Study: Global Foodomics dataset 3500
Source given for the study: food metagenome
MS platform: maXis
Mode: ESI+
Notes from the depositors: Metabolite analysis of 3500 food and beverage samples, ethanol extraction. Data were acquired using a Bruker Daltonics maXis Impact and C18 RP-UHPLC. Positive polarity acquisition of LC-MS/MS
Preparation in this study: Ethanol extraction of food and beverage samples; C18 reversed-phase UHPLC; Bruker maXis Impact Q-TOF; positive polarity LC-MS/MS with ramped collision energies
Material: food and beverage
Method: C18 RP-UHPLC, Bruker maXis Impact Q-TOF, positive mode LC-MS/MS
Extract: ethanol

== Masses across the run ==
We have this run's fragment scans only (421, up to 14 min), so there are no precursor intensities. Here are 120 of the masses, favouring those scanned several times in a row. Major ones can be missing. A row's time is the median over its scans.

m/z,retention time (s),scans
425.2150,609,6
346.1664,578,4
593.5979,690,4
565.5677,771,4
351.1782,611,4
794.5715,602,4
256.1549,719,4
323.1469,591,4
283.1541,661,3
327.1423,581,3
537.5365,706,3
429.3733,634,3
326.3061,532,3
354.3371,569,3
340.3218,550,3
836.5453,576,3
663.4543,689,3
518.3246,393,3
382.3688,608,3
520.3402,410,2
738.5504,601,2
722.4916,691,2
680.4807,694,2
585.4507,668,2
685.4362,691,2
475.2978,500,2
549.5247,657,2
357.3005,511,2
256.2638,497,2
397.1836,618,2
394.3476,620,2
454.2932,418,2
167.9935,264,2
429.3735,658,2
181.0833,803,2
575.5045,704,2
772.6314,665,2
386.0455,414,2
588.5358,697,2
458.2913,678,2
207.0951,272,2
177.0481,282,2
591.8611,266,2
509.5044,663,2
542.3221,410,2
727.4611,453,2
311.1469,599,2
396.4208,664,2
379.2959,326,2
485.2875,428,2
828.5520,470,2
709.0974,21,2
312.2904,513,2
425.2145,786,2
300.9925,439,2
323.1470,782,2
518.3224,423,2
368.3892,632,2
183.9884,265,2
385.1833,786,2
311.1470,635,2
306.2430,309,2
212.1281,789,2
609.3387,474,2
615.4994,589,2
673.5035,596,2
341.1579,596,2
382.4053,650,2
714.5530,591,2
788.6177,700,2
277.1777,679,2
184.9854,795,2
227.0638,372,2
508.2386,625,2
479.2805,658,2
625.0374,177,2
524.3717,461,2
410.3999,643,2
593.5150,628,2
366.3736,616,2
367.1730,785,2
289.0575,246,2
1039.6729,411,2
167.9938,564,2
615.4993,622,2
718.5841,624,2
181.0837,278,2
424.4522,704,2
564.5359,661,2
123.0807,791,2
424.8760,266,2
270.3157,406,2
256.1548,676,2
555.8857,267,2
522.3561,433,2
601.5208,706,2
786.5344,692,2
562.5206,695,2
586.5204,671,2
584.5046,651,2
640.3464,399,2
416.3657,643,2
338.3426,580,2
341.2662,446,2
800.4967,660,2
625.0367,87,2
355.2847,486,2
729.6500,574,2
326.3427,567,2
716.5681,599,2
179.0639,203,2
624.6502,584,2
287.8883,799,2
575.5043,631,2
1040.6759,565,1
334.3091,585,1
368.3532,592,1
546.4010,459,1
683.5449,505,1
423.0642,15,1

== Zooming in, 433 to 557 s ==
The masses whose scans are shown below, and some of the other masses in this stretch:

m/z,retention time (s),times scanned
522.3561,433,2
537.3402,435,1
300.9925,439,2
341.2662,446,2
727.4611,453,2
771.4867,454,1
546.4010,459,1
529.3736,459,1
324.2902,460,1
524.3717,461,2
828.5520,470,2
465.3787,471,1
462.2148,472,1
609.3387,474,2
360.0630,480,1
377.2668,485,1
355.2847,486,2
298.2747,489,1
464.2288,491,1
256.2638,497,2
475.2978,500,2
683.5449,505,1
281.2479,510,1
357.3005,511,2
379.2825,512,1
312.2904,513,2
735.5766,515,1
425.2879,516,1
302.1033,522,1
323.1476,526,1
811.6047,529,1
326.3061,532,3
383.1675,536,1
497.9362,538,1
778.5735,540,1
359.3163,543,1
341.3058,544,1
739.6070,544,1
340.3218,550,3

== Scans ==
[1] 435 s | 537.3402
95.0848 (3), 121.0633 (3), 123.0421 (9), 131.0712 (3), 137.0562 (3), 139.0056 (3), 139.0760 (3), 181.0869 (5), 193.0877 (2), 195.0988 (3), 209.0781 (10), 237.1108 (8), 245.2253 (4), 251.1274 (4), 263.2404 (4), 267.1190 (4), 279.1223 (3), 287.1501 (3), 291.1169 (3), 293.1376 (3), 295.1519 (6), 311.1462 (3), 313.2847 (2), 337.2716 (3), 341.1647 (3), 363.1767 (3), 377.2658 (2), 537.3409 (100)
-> Tentative composition C28H50NaO8+. This ion alone may not settle the call. (p = 0.69).
Fragment ions: m/z 95.0848 C7H11+; m/z 121.0633 C6H10NaO+; m/z 131.0712 C6H11O3+; m/z 139.0760 C8H11O2+; m/z 181.0869 C10H13O3+; m/z 195.0988 C9H16NaO3+; m/z 209.0781 C9H14NaO4+; m/z 237.1108 C11H18NaO4+; m/z 251.1274 C14H19O4+; m/z 267.1190 C12H20NaO5+; m/z 279.1223 C15H19O5+; m/z 287.1501 C14H23O6+; m/z 293.1376 C16H21O5+; m/z 295.1519 C14H24NaO5+; m/z 311.1462 C14H24NaO6+; m/z 337.2716 C19H38NaO3+; m/z 363.1767 C18H28NaO6+ loss of C10H22O2; m/z 377.2658 C21H38NaO4+ loss of C7H12O4; m/z 537.3409 C28H50NaO8+ (precursor)

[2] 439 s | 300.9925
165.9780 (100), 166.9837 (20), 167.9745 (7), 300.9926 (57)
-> C14H9N2S3+; most likely C14H8N2S3 as [M+H]+. No structure assigned. (p = 0.96).
Candidates for C14H8N2S3 [M+H]+, with the chance of each: 2-(1,3-benzothiazol-2-ylsulfanyl)-1,3-benzothiazole, c1ccc2sc(Sc3nc4ccccc4s3)nc2c1, p=0.33; 1-isothiocyanato-4-(4-isothiocyanatophenyl)sulfanylbenzene, S=C=Nc1ccc(Sc2ccc(N=C=S)cc2)cc1, p=0.06; none of these, p=0.61
Fragment ions: m/z 165.9780 C7H4NS2+ loss of C7H5NS; m/z 300.9926 C14H9N2S3+ (precursor)

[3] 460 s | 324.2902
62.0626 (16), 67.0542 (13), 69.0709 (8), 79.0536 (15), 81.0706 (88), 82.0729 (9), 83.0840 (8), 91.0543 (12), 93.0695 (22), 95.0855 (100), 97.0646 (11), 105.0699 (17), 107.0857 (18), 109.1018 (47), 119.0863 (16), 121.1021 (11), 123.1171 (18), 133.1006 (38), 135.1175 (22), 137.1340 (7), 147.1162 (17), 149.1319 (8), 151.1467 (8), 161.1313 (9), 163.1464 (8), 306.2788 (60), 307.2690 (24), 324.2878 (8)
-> Composition C20H38NO2+; not identified further. (p = 1.00).
Fragment ions: m/z 67.0542 C5H7+; m/z 69.0709 C5H9+; m/z 79.0536 C6H7+; m/z 81.0706 C6H9+; m/z 91.0543 C7H7+; m/z 93.0695 C7H9+; m/z 95.0855 C7H11+; m/z 97.0646 C6H9O+; m/z 105.0699 C8H9+; m/z 107.0857 C8H11+; m/z 109.1018 C8H13+; m/z 119.0863 C9H11+; m/z 121.1021 C9H13+; m/z 123.1171 C9H15+; m/z 133.1006 C10H13+; m/z 135.1175 C10H15+ loss of C10H23NO2; m/z 147.1162 C11H15+; m/z 149.1319 C11H17+ loss of C9H21NO2; m/z 306.2788 C20H36NO+ loss of H2O; m/z 324.2878 C20H38NO2+ (precursor)

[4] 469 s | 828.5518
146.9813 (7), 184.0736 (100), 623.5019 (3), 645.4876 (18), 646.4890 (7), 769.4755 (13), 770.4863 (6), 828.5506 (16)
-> Tentative composition C46H80NNaO8P+. (p = 0.89). Likely class: Glycerophospholipids.
Fragment ions: m/z 146.9813 C2H5NaO4P+; m/z 769.4755 C43H71NaO8P+ loss of C3H9N; m/z 828.5506 C46H80NNaO8P+ (precursor)

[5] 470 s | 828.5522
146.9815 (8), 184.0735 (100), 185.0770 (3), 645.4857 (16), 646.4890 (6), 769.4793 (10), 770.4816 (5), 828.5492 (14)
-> Tentative composition C46H80NNaO8P+. (p = 0.89). Likely class: Glycerophospholipids.
Fragment ions: m/z 146.9815 C2H5NaO4P+; m/z 769.4793 C43H71NaO8P+ loss of C3H9N; m/z 828.5492 C46H80NNaO8P+ (precursor)

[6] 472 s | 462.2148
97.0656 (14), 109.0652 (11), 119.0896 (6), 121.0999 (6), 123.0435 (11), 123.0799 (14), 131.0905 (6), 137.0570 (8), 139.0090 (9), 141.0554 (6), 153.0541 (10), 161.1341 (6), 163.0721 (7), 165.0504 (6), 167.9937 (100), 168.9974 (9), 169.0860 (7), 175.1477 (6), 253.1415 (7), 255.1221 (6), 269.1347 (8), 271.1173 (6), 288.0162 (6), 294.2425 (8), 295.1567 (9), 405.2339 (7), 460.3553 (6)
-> By mass alone: 141.0554 C7H9O3+, 109.0652 C7H9O+, 97.0656 C6H9O+.

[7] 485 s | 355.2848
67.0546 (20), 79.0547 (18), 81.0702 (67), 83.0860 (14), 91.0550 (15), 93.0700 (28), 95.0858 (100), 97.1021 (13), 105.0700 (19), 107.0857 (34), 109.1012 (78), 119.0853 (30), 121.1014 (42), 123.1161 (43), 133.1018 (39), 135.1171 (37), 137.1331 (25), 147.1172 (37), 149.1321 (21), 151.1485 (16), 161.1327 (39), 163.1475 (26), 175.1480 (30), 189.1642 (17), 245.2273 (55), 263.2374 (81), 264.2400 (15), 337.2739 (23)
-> C21H39O4+; most likely C21H38O4 as [M+H]+. No structure assigned. (p = 0.95).
Fragment ions: m/z 67.0546 C5H7+; m/z 79.0547 C6H7+; m/z 81.0702 C6H9+; m/z 83.0860 C6H11+; m/z 91.0550 C7H7+; m/z 93.0700 C7H9+; m/z 95.0858 C7H11+; m/z 97.1021 C7H13+; m/z 105.0700 C8H9+; m/z 107.0857 C8H11+; m/z 109.1012 C8H13+; m/z 119.0853 C9H11+; m/z 121.1014 C9H13+; m/z 123.1161 C9H15+; m/z 133.1018 C10H13+; m/z 135.1171 C10H15+; m/z 137.1331 C10H17+; m/z 147.1172 C11H15+; m/z 149.1321 C11H17+; m/z 151.1485 C11H19+; m/z 161.1327 C12H17+; m/z 163.1475 C12H19+ loss of C9H20O4; m/z 175.1480 C13H19+; m/z 189.1642 C14H21+; m/z 245.2273 C18H29+; m/z 263.2374 C18H31O+ loss of C3H8O3; m/z 337.2739 C21H37O3+ loss of H2O

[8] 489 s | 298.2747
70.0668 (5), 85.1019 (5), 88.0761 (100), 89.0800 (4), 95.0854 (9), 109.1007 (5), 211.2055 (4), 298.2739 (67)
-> C18H36NO2+; most likely C18H35NO2 as [M+H]+. No structure assigned. (p = 0.85).
Candidates for C18H35NO2 [M+H]+, with the chance of each: 1-morpholin-4-yltetradecan-1-one, CCCCCCCCCCCCCC(=O)N1CCOCC1, p=0.36; none of these, p=0.64
Fragment ions: m/z 85.1019 C6H13+; m/z 88.0761 C4H10NO+; m/z 95.0854 C7H11+; m/z 109.1007 C8H13+ loss of C10H23NO2; m/z 298.2739 C18H36NO2+ (precursor)

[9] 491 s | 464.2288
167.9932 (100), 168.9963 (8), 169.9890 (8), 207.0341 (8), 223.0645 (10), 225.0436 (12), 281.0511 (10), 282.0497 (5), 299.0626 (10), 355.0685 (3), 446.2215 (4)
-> Likely siloxane background ion. (p = 0.95)

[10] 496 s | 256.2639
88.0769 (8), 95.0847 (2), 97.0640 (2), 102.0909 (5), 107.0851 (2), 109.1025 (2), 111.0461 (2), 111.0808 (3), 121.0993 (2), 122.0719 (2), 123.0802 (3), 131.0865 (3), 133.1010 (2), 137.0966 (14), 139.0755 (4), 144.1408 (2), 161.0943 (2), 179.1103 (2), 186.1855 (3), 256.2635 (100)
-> Composition C16H34NO+; not identified further.

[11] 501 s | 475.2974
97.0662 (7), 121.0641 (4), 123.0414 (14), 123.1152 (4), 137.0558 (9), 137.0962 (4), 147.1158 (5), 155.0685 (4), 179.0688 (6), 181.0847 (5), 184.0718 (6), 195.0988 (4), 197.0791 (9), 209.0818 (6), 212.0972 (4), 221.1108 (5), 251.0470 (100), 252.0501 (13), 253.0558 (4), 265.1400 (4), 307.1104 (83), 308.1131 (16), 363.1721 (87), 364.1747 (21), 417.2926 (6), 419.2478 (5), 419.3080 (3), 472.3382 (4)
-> C28H44O4P+; most likely C28H43O4P as [M+H]+. No structure assigned. (p = 0.86).
Candidates for C28H43O4P [M+H]+, with the chance of each: bis(2,4-ditert-butylphenyl) hydrogen phosphate, CC(C)(C)c1ccc(OP(=O)(O)Oc2ccc(C(C)(C)C)cc2C(C)(C)C)c(C(C)(C)C)c1, p=0.44; bis(2,6-ditert-butylphenyl) hydrogen phosphate, CC(C)(C)c1cccc(C(C)(C)C)c1OP(=O)(O)Oc1c(C(C)(C)C)cccc1C(C)(C)C, p=0.07; bis(4-tert-butylphenyl) 2-ethylhexyl phosphate, CCCCC(CC)COP(=O)(Oc1ccc(C(C)(C)C)cc1)Oc1ccc(C(C)(C)C)cc1, p=0.04; CC(C)(C)CC(C)(C)c1ccc(OP(=O)(O)Oc2ccc(C(C)(C)CC(C)(C)C)cc2)cc1, p=0.03; none of these, p=0.42
Fragment ions: m/z 121.0641 C8H9O+; m/z 251.0470 C12H12O4P+; m/z 307.1104 C16H20O4P+ loss of C12H24; m/z 363.1721 C20H28O4P+ loss of C8H16

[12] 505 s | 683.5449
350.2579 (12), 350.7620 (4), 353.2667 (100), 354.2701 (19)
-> Composition C38H76NaO8+; not identified further. (p = 0.99).
Fragment ions: m/z 353.2667 C19H38NaO4+

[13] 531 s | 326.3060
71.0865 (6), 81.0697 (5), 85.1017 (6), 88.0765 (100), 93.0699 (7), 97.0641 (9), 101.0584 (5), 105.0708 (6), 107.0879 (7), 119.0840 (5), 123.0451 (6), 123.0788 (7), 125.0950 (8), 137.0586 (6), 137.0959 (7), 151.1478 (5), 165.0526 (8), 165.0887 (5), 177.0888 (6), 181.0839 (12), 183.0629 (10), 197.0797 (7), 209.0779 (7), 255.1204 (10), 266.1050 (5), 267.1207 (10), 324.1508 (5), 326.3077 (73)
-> By mass alone: 93.0699 C7H9+, 88.0765 C4H10NO+, 85.1017 C6H13+. Ranked ion formulas (unconfirmed): C20H40NO2+ 0.47.

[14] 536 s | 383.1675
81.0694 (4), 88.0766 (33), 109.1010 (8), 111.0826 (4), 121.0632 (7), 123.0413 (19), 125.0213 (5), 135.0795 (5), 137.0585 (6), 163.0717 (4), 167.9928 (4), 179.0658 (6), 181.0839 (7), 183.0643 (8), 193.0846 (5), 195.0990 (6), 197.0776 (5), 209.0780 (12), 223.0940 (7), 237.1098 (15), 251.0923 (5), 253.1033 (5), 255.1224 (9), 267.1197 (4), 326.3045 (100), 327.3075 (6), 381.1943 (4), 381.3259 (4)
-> Precursor loses C6H10O4 to 237.1098. By mass alone: 109.1010 C8H13+.

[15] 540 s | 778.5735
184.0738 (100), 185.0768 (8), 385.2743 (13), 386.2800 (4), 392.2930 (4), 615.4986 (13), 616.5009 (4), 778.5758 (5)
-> Level 4: C45H81NO7P+.
Fragment ions: m/z 184.0738 C5H15NO4P+; m/z 385.2743 C25H37O3+; m/z 778.5758 C45H81NO7P+ (precursor)

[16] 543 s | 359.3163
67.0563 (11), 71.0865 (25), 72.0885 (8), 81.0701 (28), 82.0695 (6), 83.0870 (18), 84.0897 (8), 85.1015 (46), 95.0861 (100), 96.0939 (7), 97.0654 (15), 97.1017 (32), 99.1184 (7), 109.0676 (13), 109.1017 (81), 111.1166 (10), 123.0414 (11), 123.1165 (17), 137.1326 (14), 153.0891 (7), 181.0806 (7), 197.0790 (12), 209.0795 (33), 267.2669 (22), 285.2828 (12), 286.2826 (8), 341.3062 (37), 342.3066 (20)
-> C21H42O4, [M+H]+: MG 18:0 or an isomer (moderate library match). Belongs to monoacylglycerol.
Fragment ions: m/z 71.0865 C5H11+; m/z 81.0701 C6H9+; m/z 85.1015 C6H13+; m/z 95.0861 C7H11+; m/z 97.1017 C7H13+; m/z 109.1017 C8H13+; m/z 111.1166 C8H15+; m/z 123.1165 C9H15+; m/z 137.1326 C10H17+; m/z 267.2669 C18H35O+ loss of C3H8O3; m/z 341.3062 C21H41O3+ loss of H2O

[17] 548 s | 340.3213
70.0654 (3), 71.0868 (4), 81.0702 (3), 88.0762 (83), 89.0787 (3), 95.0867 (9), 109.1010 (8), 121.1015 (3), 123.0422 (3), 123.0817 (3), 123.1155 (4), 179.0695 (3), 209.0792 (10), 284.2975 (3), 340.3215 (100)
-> Tentative composition C21H42NO2+. The call may need more than this one scan. (p = 0.60).
Candidates for C21H41NO2 [M+H]+, with the chance of each: 1-morpholin-4-ylheptadecan-1-one, CCCCCCCCCCCCCCCCC(=O)N1CCOCC1, p=0.15; none of these, p=0.85
Fragment ions: m/z 88.0762 C4H10NO+; m/z 109.1010 C8H13+; m/z 340.3215 C21H42NO2+ (precursor)

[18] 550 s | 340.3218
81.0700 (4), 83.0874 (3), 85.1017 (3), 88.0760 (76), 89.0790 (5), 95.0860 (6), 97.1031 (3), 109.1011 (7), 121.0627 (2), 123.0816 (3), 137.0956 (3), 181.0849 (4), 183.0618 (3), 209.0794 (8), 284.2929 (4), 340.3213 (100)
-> Ranked ion formulas (unconfirmed): C21H42NO2+ 0.66. The first would be C21H41NO2 as [M+H]+. Assuming C21H42NO2+: assigned product ions: 109.1011 C8H13+, 95.0860 C7H11+, 88.0760 C4H10NO+, 81.0700 C6H9+.

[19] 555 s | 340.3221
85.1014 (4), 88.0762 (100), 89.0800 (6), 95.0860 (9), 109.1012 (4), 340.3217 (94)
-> C21H42NO2+; most likely C21H41NO2 as [M+H]+. No structure assigned. (p = 0.80).
Candidates for C21H41NO2 [M+H]+, with the chance of each: 1-morpholin-4-ylheptadecan-1-one, CCCCCCCCCCCCCCCCC(=O)N1CCOCC1, p=0.28; none of these, p=0.72
Fragment ions: m/z 85.1014 C6H13+; m/z 88.0762 C4H10NO+; m/z 95.0860 C7H11+; m/z 109.1012 C8H13+; m/z 340.3217 C21H42NO2+ (precursor)

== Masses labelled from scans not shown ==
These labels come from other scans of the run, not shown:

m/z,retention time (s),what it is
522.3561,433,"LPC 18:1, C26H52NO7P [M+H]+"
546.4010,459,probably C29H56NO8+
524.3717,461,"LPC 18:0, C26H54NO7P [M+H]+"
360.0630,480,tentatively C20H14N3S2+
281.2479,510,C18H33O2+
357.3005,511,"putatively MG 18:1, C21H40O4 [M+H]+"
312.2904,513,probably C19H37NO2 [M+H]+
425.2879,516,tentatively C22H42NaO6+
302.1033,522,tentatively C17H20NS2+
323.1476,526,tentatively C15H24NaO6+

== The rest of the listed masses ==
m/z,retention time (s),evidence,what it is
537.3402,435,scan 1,tentatively C28H50NaO8+
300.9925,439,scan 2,probably C14H8N2S3 [M+H]+
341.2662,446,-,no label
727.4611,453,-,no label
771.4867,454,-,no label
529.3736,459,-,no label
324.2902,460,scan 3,C20H38NO2+
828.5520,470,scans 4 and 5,tentatively C46H80NNaO8P+
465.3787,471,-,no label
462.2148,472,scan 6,no label
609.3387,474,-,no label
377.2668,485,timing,probably [M+Na]+ of the molecule that gives 355.2847 (C21H38O4)
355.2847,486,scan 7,probably C21H38O4 [M+H]+
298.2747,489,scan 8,probably C18H35NO2 [M+H]+
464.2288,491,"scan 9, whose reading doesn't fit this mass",no label
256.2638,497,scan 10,probably C16H34NO+
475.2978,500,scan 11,probably C28H43O4P [M+H]+
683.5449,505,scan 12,C38H76NaO8+
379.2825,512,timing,probably [M+Na]+ of the molecule that gives 357.3005 (putatively MG 18:1)
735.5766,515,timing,probably [2M+Na]+ of the molecule that gives 357.3005 (putatively MG 18:1)
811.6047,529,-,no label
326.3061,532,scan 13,no label
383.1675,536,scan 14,no label
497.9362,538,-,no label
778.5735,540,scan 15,C45H81NO7P+
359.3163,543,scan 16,"tentatively MG 18:0 or an isomer, C21H42O4 [M+H]+"
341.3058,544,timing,probably [M+H-H2O]+ of the molecule that gives 359.3163 (tentatively MG 18:0 or an isomer)
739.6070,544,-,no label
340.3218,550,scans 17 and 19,probably C21H41NO2 [M+H]+

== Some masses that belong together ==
- At 486 s, 2 masses probably come from one molecule, C21H38O4: 355.2847 [M+H]+ and 377.2668 [M+Na]+.
- At 511 s, 3 masses probably come from one molecule, putatively MG 18:1 (C21H40O4): 357.3005 [M+H]+, 379.2825 [M+Na]+ and 735.5766 [2M+Na]+.
- At 543 s, 2 masses probably come from one molecule, tentatively MG 18:0 or an isomer (C21H42O4): 359.3163 [M+H]+ and 341.3058 [M+H-H2O]+.